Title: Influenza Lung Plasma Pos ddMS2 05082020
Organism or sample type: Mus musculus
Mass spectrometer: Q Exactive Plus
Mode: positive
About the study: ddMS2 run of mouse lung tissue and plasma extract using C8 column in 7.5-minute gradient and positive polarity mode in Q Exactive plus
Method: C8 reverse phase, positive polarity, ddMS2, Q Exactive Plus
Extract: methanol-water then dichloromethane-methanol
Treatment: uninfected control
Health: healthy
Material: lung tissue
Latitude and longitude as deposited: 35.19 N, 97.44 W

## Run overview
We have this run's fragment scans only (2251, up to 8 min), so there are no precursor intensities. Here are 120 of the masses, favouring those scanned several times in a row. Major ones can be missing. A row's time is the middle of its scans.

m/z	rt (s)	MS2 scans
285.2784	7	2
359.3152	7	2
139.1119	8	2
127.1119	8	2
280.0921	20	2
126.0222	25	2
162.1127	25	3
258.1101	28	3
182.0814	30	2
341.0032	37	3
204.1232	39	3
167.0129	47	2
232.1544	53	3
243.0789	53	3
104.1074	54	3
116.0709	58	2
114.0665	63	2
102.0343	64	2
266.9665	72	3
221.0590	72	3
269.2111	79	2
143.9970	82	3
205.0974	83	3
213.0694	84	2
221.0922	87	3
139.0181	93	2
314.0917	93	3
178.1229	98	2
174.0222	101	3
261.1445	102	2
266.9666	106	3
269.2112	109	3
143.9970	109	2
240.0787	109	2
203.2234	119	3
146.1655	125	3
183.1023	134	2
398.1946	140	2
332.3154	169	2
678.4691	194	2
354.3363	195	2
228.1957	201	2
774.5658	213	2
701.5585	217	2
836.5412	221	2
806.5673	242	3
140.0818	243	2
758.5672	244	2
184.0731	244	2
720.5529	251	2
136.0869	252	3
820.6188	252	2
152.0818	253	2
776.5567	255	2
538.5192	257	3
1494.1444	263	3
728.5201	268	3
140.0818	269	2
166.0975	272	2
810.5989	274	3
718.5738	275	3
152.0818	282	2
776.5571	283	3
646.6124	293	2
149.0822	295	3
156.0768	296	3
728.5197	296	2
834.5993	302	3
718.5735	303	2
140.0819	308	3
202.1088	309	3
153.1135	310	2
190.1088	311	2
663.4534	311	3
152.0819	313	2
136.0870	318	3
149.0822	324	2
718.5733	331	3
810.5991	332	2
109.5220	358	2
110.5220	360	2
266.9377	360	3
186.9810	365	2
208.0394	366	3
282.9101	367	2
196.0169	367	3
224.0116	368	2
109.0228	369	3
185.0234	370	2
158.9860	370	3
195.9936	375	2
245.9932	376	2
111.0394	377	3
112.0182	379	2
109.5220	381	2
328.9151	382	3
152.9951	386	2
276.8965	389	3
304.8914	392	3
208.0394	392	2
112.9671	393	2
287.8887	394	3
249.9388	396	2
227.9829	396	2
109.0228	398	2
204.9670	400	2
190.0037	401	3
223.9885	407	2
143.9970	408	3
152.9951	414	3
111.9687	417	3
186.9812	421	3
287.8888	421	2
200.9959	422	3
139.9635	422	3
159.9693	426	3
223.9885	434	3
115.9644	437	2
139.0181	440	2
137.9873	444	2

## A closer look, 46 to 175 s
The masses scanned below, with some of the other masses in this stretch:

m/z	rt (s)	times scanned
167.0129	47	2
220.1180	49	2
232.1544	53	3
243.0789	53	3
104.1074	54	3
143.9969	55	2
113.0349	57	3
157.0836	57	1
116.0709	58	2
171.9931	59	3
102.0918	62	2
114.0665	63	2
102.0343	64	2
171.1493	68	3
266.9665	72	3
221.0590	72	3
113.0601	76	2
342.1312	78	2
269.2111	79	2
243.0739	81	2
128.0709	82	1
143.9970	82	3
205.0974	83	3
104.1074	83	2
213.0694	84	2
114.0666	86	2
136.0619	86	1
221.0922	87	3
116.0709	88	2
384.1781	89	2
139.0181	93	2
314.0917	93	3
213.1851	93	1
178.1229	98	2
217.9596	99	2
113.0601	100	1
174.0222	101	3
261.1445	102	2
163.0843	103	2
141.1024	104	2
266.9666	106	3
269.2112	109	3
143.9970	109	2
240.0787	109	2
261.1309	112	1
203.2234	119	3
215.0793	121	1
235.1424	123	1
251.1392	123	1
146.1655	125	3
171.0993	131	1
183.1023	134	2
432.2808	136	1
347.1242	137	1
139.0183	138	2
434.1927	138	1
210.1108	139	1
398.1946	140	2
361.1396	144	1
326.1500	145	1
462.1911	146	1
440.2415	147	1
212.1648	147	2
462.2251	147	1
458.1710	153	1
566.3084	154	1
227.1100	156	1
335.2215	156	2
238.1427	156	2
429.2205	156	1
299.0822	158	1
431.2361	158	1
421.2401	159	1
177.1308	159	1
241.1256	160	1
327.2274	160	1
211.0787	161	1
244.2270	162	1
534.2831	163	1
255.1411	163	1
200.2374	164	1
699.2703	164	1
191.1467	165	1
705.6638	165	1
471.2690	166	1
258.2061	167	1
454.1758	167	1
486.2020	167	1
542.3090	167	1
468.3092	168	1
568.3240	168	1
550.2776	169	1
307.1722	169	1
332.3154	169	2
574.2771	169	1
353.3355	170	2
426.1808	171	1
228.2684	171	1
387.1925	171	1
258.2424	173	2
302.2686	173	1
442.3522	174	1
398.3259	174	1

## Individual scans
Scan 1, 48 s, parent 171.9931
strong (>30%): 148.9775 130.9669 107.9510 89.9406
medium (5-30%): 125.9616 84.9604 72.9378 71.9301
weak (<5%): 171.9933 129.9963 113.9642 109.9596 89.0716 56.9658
Likely inorganic or metal-containing ion. (p = 0.80)

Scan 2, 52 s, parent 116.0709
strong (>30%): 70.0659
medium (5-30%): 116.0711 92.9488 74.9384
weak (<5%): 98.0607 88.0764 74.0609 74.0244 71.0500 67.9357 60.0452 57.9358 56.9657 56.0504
Likely Proline, O=C(O)C1CCCN1 (C5H9NO2, [M+H]+). (p = 0.78). Class: Carboxylic acids and derivatives.
Peaks: m/z 116.0711 C5H10NO2+ precursor; m/z 70.0659 C4H8N+ pyrrolinium (proline/pyrrolidine immonium)
Structure candidates for C5H9NO2 [M+H]+, most likely first: Proline, O=C(O)C1CCCN1 (0.78); 2-(prop-1-enylamino)acetic acid, CC=CNCC(=O)O (0.03); none of these (0.19)

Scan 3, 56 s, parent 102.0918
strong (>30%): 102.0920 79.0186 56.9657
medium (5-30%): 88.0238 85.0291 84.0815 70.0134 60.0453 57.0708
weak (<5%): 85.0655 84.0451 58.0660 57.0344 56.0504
Tentative composition C5H12NO+. This scan alone may not settle the call. Some main peaks are unassigned, so the spectrum may be mixed.

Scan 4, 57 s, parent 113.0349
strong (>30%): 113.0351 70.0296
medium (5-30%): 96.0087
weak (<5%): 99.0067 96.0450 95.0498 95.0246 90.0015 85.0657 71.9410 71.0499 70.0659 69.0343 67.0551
Likely Uracil, O=c1cc[nH]c(=O)[nH]1 (C4H4N2O2, [M+H]+). (p = 0.78).
Peaks: m/z 113.0351 C4H5N2O2+ precursor; m/z 96.0087 C4H2NO2+ (loss of NH3); m/z 95.0246 C4H3N2O+ (loss of H2O); m/z 70.0296 C3H4NO+ (loss of HNCO)
Structure candidates for C4H4N2O2 [M+H]+, most likely first: Uracil, O=c1cc[nH]c(=O)[nH]1 (0.78); none of these (0.22)

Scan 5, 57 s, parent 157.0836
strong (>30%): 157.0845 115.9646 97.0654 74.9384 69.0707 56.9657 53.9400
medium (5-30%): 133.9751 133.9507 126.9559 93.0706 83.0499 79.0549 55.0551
Ion formula C6H14NaO3+; adduct and structure open. Another ion of the same compound would help confirm this. Some main peaks are unassigned, so the spectrum may be mixed.

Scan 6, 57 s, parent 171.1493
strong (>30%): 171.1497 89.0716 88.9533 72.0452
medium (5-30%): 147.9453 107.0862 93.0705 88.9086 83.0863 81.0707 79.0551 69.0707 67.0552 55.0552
[M+H]+ of C9H18N2O; best candidate, uncertain: 3-Cyclohexyl-1,1-dimethylurea, CN(C)C(=O)NC1CCCCC1. This scan alone may not settle the call. (p = 0.51).
Peaks: m/z 171.1497 C9H19N2O+ precursor; m/z 107.0862 C8H11+; m/z 93.0705 C7H9+; m/z 89.0716 C3H9N2O+ (loss of C6H10); m/z 83.0863 C6H11+ (loss of C3H8N2O); m/z 81.0707 C6H9+ (loss of C3H10N2O); m/z 79.0551 C6H7+; m/z 72.0452 C3H6NO+ (loss of C6H13N); m/z 69.0707 C5H9+; m/z 67.0552 C5H7+; m/z 55.0552 C4H7+
Structure candidates for C9H18N2O [M+H]+, most likely first: 3-Cyclohexyl-1,1-dimethylurea, CN(C)C(=O)NC1CCCCC1 (0.51); none of these (0.49)

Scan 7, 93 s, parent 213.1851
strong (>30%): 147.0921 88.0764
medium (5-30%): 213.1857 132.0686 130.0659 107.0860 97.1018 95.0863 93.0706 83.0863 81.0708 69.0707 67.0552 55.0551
Ion formula C13H25O2+; adduct and structure open. Some main peaks are unassigned, so the spectrum may be mixed.

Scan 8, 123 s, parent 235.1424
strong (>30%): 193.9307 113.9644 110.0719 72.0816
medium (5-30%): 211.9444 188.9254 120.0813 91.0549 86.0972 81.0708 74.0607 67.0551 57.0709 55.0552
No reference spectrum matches. No confident formula. By mass alone: 86.0972 C5H12N+, 81.0708 C6H9+, 74.0607 C3H8NO+, 72.0816 C4H10N+, 67.0551 C5H7+, 57.0709 C4H9+, 55.0552 C4H7+. Possible markers: 86.0972 (leucine or isoleucine immonium).

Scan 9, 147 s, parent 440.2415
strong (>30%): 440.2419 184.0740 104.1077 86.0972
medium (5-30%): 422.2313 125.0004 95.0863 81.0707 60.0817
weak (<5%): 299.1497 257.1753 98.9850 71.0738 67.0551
A weak lead: PC 11:0, C19H38NO8P, [M+H]+. (p = 0.95).
Peaks: m/z 440.2419 C19H39NO8P+ precursor; m/z 422.2313 C19H37NO7P+ (loss of H2O); m/z 184.0740 C5H15NO4P+; m/z 125.0004 C2H6O4P+; m/z 104.1077 C5H14NO+; m/z 95.0863 C7H11+; m/z 86.0972 C5H12N+; m/z 81.0707 C6H9+; m/z 60.0817 C3H10N+

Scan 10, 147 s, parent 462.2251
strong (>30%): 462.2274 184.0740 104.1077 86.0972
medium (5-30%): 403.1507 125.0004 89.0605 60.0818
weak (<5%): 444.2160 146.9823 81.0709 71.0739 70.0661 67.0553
Comes out with scan 9, and the two masses fit one molecule, C19H38NO8P, as [M+H]+ there and [M+Na]+ here. From this scan alone: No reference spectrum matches. No confident formula. By mass alone: 104.1077 C5H14NO+, 89.0605 C4H9O2+, 86.0972 C5H12N+, 60.0818 C3H10N+. Possible markers: 104.1077 (choline).

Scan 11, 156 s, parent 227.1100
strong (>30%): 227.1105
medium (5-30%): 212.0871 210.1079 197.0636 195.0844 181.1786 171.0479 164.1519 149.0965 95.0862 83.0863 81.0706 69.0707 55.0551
Likely formula C12H18O2S ([M+H]+, ion C12H19O2S+). (p = 0.75).
Peaks: m/z 227.1105 C12H19O2S+ precursor; m/z 212.0871 C11H16O2S+•; m/z 210.1079 C12H18OS+•; m/z 197.0636 C10H13O2S+ (loss of C2H6); m/z 195.0844 C11H15OS+ (loss of CH4O); m/z 171.0479 C8H11O2S+ (loss of C4H8); m/z 149.0965 C10H13O+ (loss of C2H6OS); m/z 95.0862 C7H11+; m/z 83.0863 C6H11+; m/z 81.0706 C6H9+; m/z 69.0707 C5H9+; m/z 55.0551 C4H7+

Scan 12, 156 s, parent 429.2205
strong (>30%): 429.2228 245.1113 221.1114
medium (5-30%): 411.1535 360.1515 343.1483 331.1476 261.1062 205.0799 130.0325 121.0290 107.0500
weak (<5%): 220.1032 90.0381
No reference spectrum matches. Candidate ion formulas, none certain: C24H33N2O3S+, score 0.37. By mass alone: 107.0500 C7H7O+.

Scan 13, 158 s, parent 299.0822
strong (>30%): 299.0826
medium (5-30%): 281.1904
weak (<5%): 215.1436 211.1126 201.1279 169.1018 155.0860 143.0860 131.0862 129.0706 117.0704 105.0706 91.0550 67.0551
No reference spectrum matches. No confident formula. By mass alone: 169.1018 C13H13+, 155.0860 C12H11+, 143.0860 C11H11+, 131.0862 C10H11+, 129.0706 C10H9+, 117.0704 C9H9+, 105.0706 C8H9+, 91.0550 C7H7+, 67.0551 C5H7+. Possible markers: 91.0550 (benzyl or tropylium).

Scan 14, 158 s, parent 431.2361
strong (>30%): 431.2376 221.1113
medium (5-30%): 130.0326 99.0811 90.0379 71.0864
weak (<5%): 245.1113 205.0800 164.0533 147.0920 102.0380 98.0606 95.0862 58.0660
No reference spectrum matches. Candidate ion formulas, none certain: C24H35N2O3S+, score 0.85. Top candidate: [M+H]+ of C24H34N2O3S. Under C24H35N2O3S+: assigned ions: 245.1113 C14H17N2S+, 221.1113 C12H17N2S+, 205.0800 C11H13N2S+, 164.0533 C9H10NS+, 147.0920 C9H11N2+, 130.0326 C5H8NOS+, 99.0811 C6H11O+, 90.0379 C3H8NS+, 71.0864 C5H11+.

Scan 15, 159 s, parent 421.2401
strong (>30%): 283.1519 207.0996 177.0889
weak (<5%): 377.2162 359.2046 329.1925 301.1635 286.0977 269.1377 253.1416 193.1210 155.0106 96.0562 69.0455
Likely COCOCN(COC)c1nc(N(COC)COC)nc(N(COC)COC)n1 (C16H32N6O7, [M+H]+). (p = 0.75). Class: Organonitrogen compounds.
Peaks: m/z 301.1635 C11H21N6O4+; m/z 283.1519 C10H23N2O7+
Structure candidates for C16H32N6O7 [M+H]+, most likely first: COCOCN(COC)c1nc(N(COC)COC)nc(N(COC)COC)n1 (0.75); none of these (0.25)

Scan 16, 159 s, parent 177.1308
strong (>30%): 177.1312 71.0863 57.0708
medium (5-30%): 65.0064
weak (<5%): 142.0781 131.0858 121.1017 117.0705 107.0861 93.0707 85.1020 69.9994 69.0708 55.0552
Likely formula C9H20OS ([M+H]+, ion C9H21OS+). (p = 0.88).
Peaks: m/z 177.1312 C9H21OS+ precursor; m/z 71.0863 C5H11+; m/z 65.0064 CH5OS+; m/z 57.0708 C4H9+

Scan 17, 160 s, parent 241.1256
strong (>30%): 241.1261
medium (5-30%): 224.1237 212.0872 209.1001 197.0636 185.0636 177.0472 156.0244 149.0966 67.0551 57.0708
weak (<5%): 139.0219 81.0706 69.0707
Tentative composition C13H21O2S+. (p = 0.69).
Peaks: m/z 241.1261 C13H21O2S+ precursor; m/z 224.1237 C13H20OS+•; m/z 212.0872 C11H16O2S+•; m/z 209.1001 C12H17OS+ (loss of CH4O); m/z 197.0636 C10H13O2S+ (loss of C3H8); m/z 185.0636 C9H13O2S+ (loss of C4H8); m/z 156.0244 C7H8O2S+•; m/z 149.0966 C10H13O+ (loss of C3H8OS); m/z 139.0219 C7H7OS+; m/z 81.0706 C6H9+; m/z 69.0707 C5H9+; m/z 67.0551 C5H7+; m/z 57.0708 C4H9+

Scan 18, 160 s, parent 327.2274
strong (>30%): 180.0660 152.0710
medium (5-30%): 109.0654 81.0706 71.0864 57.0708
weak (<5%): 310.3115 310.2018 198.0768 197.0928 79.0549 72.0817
Likely formula C17H27NO4 ([M+NH4]+, ion C17H31N2O4+). Some main peaks are unassigned, so the spectrum may be mixed.

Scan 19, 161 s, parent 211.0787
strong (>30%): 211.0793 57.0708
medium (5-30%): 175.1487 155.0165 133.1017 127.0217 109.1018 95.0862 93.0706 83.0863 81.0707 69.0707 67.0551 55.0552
Tentative composition C11H15O2S+. (p = 0.51).
Peaks: m/z 211.0793 C11H15O2S+ precursor; m/z 155.0165 C7H7O2S+ (loss of C4H8); m/z 133.1017 C10H13+ (loss of CH2O2S); m/z 127.0217 C6H7OS+ (loss of C5H8O); m/z 109.1018 C8H13+; m/z 95.0862 C7H11+; m/z 93.0706 C7H9+; m/z 83.0863 C6H11+; m/z 81.0707 C6H9+; m/z 69.0707 C5H9+; m/z 67.0551 C5H7+; m/z 57.0708 C4H9+; m/z 55.0552 C4H7+

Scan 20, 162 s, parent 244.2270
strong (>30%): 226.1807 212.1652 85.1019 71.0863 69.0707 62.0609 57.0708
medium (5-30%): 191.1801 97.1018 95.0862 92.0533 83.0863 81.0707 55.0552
NAE 12:0, C14H29NO2, [M+H]+; N-acylethanolamine by its class-specific fragments.
Peaks: m/z 191.1801 C14H23+ (loss of 2 H2O + NH3); m/z 97.1018 C7H13+; m/z 95.0862 C7H11+; m/z 85.1019 C6H13+; m/z 83.0863 C6H11+; m/z 81.0707 C6H9+; m/z 71.0863 C5H11+; m/z 69.0707 C5H9+; m/z 62.0609 C2H8NO+; m/z 57.0708 C4H9+; m/z 55.0552 C4H7+

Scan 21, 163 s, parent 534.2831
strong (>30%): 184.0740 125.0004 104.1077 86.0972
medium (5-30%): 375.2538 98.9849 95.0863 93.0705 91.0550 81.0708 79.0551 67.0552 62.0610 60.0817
Tentative composition C25H45NO9P+. Another ion of the same compound would help confirm this. (p = 0.74).
Peaks: m/z 375.2538 C23H35O4+; m/z 184.0740 C5H15NO4P+; m/z 125.0004 C2H6O4P+; m/z 104.1077 C5H14NO+; m/z 98.9849 H4O4P+; m/z 95.0863 C7H11+; m/z 93.0705 C7H9+; m/z 91.0550 C7H7+; m/z 86.0972 C5H12N+; m/z 81.0708 C6H9+; m/z 79.0551 C6H7+; m/z 67.0552 C5H7+; m/z 62.0610 C2H8NO+; m/z 60.0817 C3H10N+

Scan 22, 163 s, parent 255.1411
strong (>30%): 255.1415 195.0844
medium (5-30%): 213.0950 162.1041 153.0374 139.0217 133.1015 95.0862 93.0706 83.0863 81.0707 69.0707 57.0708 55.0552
Tentative composition C14H23O2S+. (p = 0.88).
Peaks: m/z 255.1415 C14H23O2S+ precursor; m/z 213.0950 C11H17O2S+ (loss of C3H6); m/z 195.0844 C11H15OS+ (loss of C3H8O); m/z 162.1041 C11H14O+•; m/z 153.0374 C8H9OS+; m/z 139.0217 C7H7OS+; m/z 133.1015 C10H13+; m/z 95.0862 C7H11+; m/z 93.0706 C7H9+; m/z 83.0863 C6H11+; m/z 81.0707 C6H9+; m/z 69.0707 C5H9+; m/z 57.0708 C4H9+; m/z 55.0552 C4H7+

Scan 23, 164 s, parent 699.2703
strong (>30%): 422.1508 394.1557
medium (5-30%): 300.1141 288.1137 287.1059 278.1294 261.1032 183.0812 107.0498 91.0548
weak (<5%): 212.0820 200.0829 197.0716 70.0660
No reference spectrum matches. No confident formula. By mass alone: 107.0498 C7H7O+, 91.0548 C7H7+.

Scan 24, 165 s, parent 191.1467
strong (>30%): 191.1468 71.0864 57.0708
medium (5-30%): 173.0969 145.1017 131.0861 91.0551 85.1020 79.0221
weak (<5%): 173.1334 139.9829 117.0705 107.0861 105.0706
Likely formula C10H22OS ([M+H]+, ion C10H23OS+). (p = 0.87).
Peaks: m/z 191.1468 C10H23OS+ precursor; m/z 85.1020 C6H13+; m/z 79.0221 C2H7OS+; m/z 71.0864 C5H11+; m/z 57.0708 C4H9+

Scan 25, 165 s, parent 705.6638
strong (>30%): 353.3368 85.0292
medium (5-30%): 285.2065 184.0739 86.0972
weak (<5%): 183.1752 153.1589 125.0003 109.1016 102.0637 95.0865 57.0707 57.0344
Possibly a dimer of the ion at 353.3368. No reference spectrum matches. No confident formula. By mass alone: 86.0972 C5H12N+, 85.0292 C4H5O2+.

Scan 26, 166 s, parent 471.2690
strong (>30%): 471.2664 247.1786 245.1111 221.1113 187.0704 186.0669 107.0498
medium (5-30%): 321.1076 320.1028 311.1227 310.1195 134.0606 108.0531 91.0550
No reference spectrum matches. No confident formula. By mass alone: 107.0498 C7H7O+, 91.0550 C7H7+. Possible markers: 91.0550 (benzyl or tropylium).

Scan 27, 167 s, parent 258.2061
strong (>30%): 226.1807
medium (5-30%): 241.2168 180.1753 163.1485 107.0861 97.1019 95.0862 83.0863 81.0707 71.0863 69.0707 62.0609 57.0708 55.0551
Ion formula C14H28NO3+; adduct and structure open. (p = 0.99).
Peaks: m/z 226.1807 C13H24NO2+ (loss of CH4O); m/z 180.1753 C12H22N+ (loss of C2H6O3); m/z 163.1485 C12H19+; m/z 107.0861 C8H11+; m/z 97.1019 C7H13+; m/z 95.0862 C7H11+; m/z 83.0863 C6H11+; m/z 81.0707 C6H9+; m/z 71.0863 C5H11+; m/z 69.0707 C5H9+; m/z 62.0609 C2H8NO+; m/z 57.0708 C4H9+; m/z 55.0551 C4H7+
Structure candidates for C14H27NO3 [M+H]+, most likely first: N-Lauroylglycine, CCCCCCCCCCCC(=O)NCC(=O)O (0.08); 14-amino-14-oxotetradecanoic acid, NC(=O)CCCCCCCCCCCCC(=O)O (in silico) (0.04); none of these (0.88)

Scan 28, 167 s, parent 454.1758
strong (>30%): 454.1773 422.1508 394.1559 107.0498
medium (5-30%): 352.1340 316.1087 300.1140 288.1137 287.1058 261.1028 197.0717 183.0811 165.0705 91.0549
Likely formula C27H23N3O4 ([M+H]+, ion C27H24N3O4+). (p = 0.82).
Peaks: m/z 454.1773 C27H24N3O4+ precursor; m/z 422.1508 C26H20N3O3+ (loss of CH4O); m/z 394.1559 C25H20N3O2+ (loss of C2H4O2); m/z 352.1340 C24H18NO2+; m/z 316.1087 C19H14N3O2+; m/z 300.1140 C19H14N3O+; m/z 288.1137 C18H14N3O+; m/z 261.1028 C17H13N2O+; m/z 197.0717 C12H9N2O+; m/z 183.0811 C13H11O+; m/z 165.0705 C13H9+; m/z 107.0498 C7H7O+; m/z 91.0549 C7H7+
Structure candidates for C27H23N3O4 [M+H]+, most likely first: COC1(Cc2ccc(O)cc2)N=C2C(Cc3ccccc3)=NC(c3ccc(O)cc3)=CN2C1=O (in silico) (0.20); none of these (0.80)

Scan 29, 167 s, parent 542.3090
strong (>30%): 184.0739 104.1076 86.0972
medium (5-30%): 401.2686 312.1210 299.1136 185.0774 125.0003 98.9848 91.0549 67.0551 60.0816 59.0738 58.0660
A weak lead: PC 16:0;O2, C24H48NO10P, [M+H]+. (p = 0.53).
Peaks: m/z 401.2686 C18H42O7P+; m/z 184.0739 C5H15NO4P+; m/z 125.0003 C2H6O4P+; m/z 104.1076 C5H14NO+; m/z 98.9848 H4O4P+; m/z 91.0549 C7H7+; m/z 86.0972 C5H12N+; m/z 67.0551 C5H7+; m/z 60.0816 C3H10N+; m/z 58.0660 C3H8N+

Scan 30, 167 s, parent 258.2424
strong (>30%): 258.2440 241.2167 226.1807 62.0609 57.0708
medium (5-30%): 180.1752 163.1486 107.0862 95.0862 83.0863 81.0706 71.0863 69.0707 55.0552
N-acylethanolamine; NAE 13:0; C15H31NO2; [M+H]+.
Peaks: m/z 258.2440 C15H32NO2+ precursor; m/z 241.2167 C15H29O2+ (loss of NH3); m/z 180.1752 C12H22N+; m/z 163.1486 C12H19+; m/z 107.0862 C8H11+; m/z 95.0862 C7H11+; m/z 83.0863 C6H11+; m/z 81.0706 C6H9+; m/z 71.0863 C5H11+; m/z 69.0707 C5H9+; m/z 62.0609 C2H8NO+; m/z 57.0708 C4H9+; m/z 55.0552 C4H7+

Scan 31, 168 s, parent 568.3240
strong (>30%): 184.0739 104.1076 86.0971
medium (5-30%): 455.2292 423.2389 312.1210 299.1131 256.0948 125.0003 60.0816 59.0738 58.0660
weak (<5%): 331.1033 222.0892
A weak lead: PC 18:1;O2, C26H50NO10P, [M+H]+. (p = 0.67).
Peaks: m/z 423.2389 C23H35O7+; m/z 299.1131 C14H19O7+; m/z 184.0739 C5H15NO4P+; m/z 125.0003 C2H6O4P+; m/z 104.1076 C5H14NO+; m/z 86.0971 C5H12N+; m/z 60.0816 C3H10N+; m/z 58.0660 C3H8N+

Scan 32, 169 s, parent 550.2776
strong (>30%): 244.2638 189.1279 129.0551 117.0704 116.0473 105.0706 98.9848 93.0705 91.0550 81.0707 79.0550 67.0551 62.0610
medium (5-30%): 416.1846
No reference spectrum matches. Candidate ion formulas, none certain: C25H45NO10P+, score 0.69; C30H41NNaO7+, score 0.08. Under C25H45NO10P+: fragment formulas: 416.1846 C19H31NO7P+, 189.1279 C13H17O+, 129.0551 C6H9O3+, 117.0704 C9H9+, 105.0706 C8H9+, 98.9848 H4O4P+, 93.0705 C7H9+, 91.0550 C7H7+, 81.0707 C6H9+, 79.0550 C6H7+, 67.0551 C5H7+, 62.0610 C2H8NO+.

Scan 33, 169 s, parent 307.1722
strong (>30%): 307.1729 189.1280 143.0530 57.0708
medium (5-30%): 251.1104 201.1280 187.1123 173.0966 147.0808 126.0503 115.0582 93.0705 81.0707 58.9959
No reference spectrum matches. Candidate ion formulas, none certain: C18H27O2S+, score 0.82. Under C18H27O2S+: peaks explained: 201.1280 C14H17O+, 189.1280 C13H17O+, 187.1123 C13H15O+, 173.0966 C12H13O+, 147.0808 C10H11O+, 143.0530 C7H11OS+, 115.0582 C6H11S+, 93.0705 C7H9+, 81.0707 C6H9+, 58.9959 C2H3S+, 57.0708 C4H9+. Mass differences fit C4H8 to 251.1104.

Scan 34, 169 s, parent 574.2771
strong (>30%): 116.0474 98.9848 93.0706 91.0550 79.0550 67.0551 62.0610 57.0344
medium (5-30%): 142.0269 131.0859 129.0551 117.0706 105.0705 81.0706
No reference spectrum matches. Candidate ion formulas, none certain: C27H45NO10P+, score 0.34. By mass alone: 131.0859 C10H11+, 129.0551 C6H9O3+, 117.0706 C9H9+, 105.0705 C8H9+, 93.0706 C7H9+, 91.0550 C7H7+, 81.0706 C6H9+, 79.0550 C6H7+, 67.0551 C5H7+, 62.0610 C2H8NO+, 57.0344 C3H5O+. Possible markers: 91.0550 (benzyl or tropylium).

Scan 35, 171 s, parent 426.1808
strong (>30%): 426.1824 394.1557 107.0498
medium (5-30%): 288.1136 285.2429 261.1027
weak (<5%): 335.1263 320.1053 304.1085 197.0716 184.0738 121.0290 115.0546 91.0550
Tentative composition C26H24N3O3+. (p = 0.66).
Peaks: m/z 426.1824 C26H24N3O3+ precursor; m/z 394.1557 C25H20N3O2+ (loss of CH4O); m/z 288.1136 C18H14N3O+; m/z 261.1027 C17H13N2O+; m/z 197.0716 C12H9N2O+; m/z 107.0498 C7H7O+
Structure candidates for C26H23N3O3 [M+H]+, most likely first: COC1(Cc2ccc(O)cc2)N=C2C=NC(c3ccccc3)=CN2C1c1ccc(O)cc1 (in silico) (0.16); none of these (0.84)

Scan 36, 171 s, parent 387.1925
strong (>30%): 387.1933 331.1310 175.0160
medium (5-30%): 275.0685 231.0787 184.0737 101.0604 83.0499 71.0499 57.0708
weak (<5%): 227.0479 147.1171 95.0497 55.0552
Tentative composition C21H27N2O5+. (p = 0.75).
Peaks: m/z 387.1933 C21H27N2O5+ precursor; m/z 331.1310 C17H19N2O5+ (loss of C4H8); m/z 275.0685 C13H11N2O5+; m/z 231.0787 C12H11N2O3+; m/z 147.1171 C11H15+; m/z 101.0604 C5H9O2+; m/z 83.0499 C5H7O+; m/z 71.0499 C4H7O+; m/z 57.0708 C4H9+; m/z 55.0552 C4H7+

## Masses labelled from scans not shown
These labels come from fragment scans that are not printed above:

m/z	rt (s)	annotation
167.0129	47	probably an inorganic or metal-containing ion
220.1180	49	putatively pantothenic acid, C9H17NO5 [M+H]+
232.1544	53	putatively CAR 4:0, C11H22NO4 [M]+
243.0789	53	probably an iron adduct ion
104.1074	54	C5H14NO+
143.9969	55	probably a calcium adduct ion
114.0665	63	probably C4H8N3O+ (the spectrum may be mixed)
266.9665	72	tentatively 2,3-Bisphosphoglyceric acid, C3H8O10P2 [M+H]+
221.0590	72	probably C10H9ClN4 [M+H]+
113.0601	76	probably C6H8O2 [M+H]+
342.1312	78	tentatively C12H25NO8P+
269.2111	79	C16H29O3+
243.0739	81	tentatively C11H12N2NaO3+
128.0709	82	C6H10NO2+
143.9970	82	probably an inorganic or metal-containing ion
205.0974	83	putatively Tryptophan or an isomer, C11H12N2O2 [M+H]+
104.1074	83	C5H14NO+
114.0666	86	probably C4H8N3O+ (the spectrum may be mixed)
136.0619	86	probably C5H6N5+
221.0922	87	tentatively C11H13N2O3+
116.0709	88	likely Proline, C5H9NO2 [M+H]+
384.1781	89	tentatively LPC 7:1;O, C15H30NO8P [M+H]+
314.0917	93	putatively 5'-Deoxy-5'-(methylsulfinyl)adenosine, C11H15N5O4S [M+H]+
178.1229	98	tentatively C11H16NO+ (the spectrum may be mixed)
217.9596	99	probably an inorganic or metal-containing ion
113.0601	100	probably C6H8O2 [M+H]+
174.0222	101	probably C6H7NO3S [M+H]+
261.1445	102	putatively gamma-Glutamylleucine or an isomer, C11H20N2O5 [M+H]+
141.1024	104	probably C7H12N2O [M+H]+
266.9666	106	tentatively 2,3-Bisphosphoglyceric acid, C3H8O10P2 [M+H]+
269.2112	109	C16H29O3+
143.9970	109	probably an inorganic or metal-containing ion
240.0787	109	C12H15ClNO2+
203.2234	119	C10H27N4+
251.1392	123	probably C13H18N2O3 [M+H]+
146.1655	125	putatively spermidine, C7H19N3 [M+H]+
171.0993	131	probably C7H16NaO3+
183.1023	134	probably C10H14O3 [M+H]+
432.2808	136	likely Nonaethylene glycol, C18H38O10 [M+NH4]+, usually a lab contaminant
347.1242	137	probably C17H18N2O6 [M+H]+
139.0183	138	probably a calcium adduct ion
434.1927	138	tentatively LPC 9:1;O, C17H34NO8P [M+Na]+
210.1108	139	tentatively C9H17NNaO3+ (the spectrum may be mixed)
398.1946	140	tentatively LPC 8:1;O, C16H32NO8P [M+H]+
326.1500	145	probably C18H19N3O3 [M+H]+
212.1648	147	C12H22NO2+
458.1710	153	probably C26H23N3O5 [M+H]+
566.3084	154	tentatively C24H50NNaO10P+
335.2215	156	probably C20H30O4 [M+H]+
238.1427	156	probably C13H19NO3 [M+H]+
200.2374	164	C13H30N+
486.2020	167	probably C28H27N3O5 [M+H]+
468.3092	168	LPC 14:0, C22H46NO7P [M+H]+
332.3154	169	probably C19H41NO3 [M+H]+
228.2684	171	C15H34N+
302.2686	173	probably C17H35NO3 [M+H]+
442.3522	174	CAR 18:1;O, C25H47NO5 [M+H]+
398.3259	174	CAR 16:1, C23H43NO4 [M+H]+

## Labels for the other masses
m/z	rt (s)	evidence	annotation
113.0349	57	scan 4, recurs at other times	likely Uracil, C4H4N2O2 [M+H]+ (perhaps background, or a peak's tail)
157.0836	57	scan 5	probably C6H14NaO3+ (the spectrum may be mixed)
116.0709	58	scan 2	likely Proline, C5H9NO2 [M+H]+
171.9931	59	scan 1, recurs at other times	probably an inorganic or metal-containing ion (perhaps background, or a peak's tail)
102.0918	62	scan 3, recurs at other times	tentatively C5H12NO+ (the spectrum may be mixed) (perhaps background, or a peak's tail)
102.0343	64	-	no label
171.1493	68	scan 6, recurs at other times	tentatively 3-Cyclohexyl-1,1-dimethylurea, C9H18N2O [M+H]+ (perhaps background, or a peak's tail)
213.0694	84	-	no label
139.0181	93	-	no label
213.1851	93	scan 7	probably C13H25O2+ (the spectrum may be mixed)
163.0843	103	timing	probably [M+Na]+ of the molecule that gives 141.1024 (C7H12N2O)
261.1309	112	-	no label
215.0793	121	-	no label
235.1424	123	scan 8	no label
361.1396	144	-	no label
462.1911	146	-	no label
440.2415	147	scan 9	tentatively PC 11:0, C19H38NO8P [M+H]+
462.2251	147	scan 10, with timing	probably [M+Na]+ of the molecule that gives 440.2415 (tentatively PC 11:0)
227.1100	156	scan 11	probably C12H18O2S [M+H]+
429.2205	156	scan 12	no label
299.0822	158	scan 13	no label
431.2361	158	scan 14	no label
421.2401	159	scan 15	likely COCOCN(COC)c1nc(N(COC)COC)nc(N(COC)COC)n1, C16H32N6O7 [M+H]+, usually a lab contaminant
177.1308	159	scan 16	probably C9H20OS [M+H]+
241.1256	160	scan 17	tentatively C13H21O2S+
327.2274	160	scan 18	probably C17H27NO4 [M+NH4]+ (the spectrum may be mixed)
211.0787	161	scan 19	tentatively C11H15O2S+
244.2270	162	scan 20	NAE 12:0, C14H29NO2 [M+H]+
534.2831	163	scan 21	tentatively C25H45NO9P+
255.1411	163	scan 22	tentatively C14H23O2S+
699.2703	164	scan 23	no label
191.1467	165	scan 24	probably C10H22OS [M+H]+
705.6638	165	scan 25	no label
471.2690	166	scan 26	no label
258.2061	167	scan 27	C14H28NO3+
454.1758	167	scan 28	probably C27H23N3O4 [M+H]+
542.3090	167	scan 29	tentatively PC 16:0;O2, C24H48NO10P [M+H]+
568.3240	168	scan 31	tentatively PC 18:1;O2, C26H50NO10P [M+H]+
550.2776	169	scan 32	no label
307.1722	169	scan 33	no label
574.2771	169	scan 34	no label
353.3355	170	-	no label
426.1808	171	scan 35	tentatively C26H24N3O3+
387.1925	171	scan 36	tentatively C21H27N2O5+
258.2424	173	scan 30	NAE 13:0, C15H31NO2 [M+H]+

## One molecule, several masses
- At 104 s, 2 masses probably come from one molecule, C7H12N2O: 141.1024 [M+H]+ and 163.0843 [M+Na]+.
- At 147 s, 2 masses probably come from one molecule, tentatively PC 11:0 (C19H38NO8P): 440.2415 [M+H]+ and 462.2251 [M+Na]+.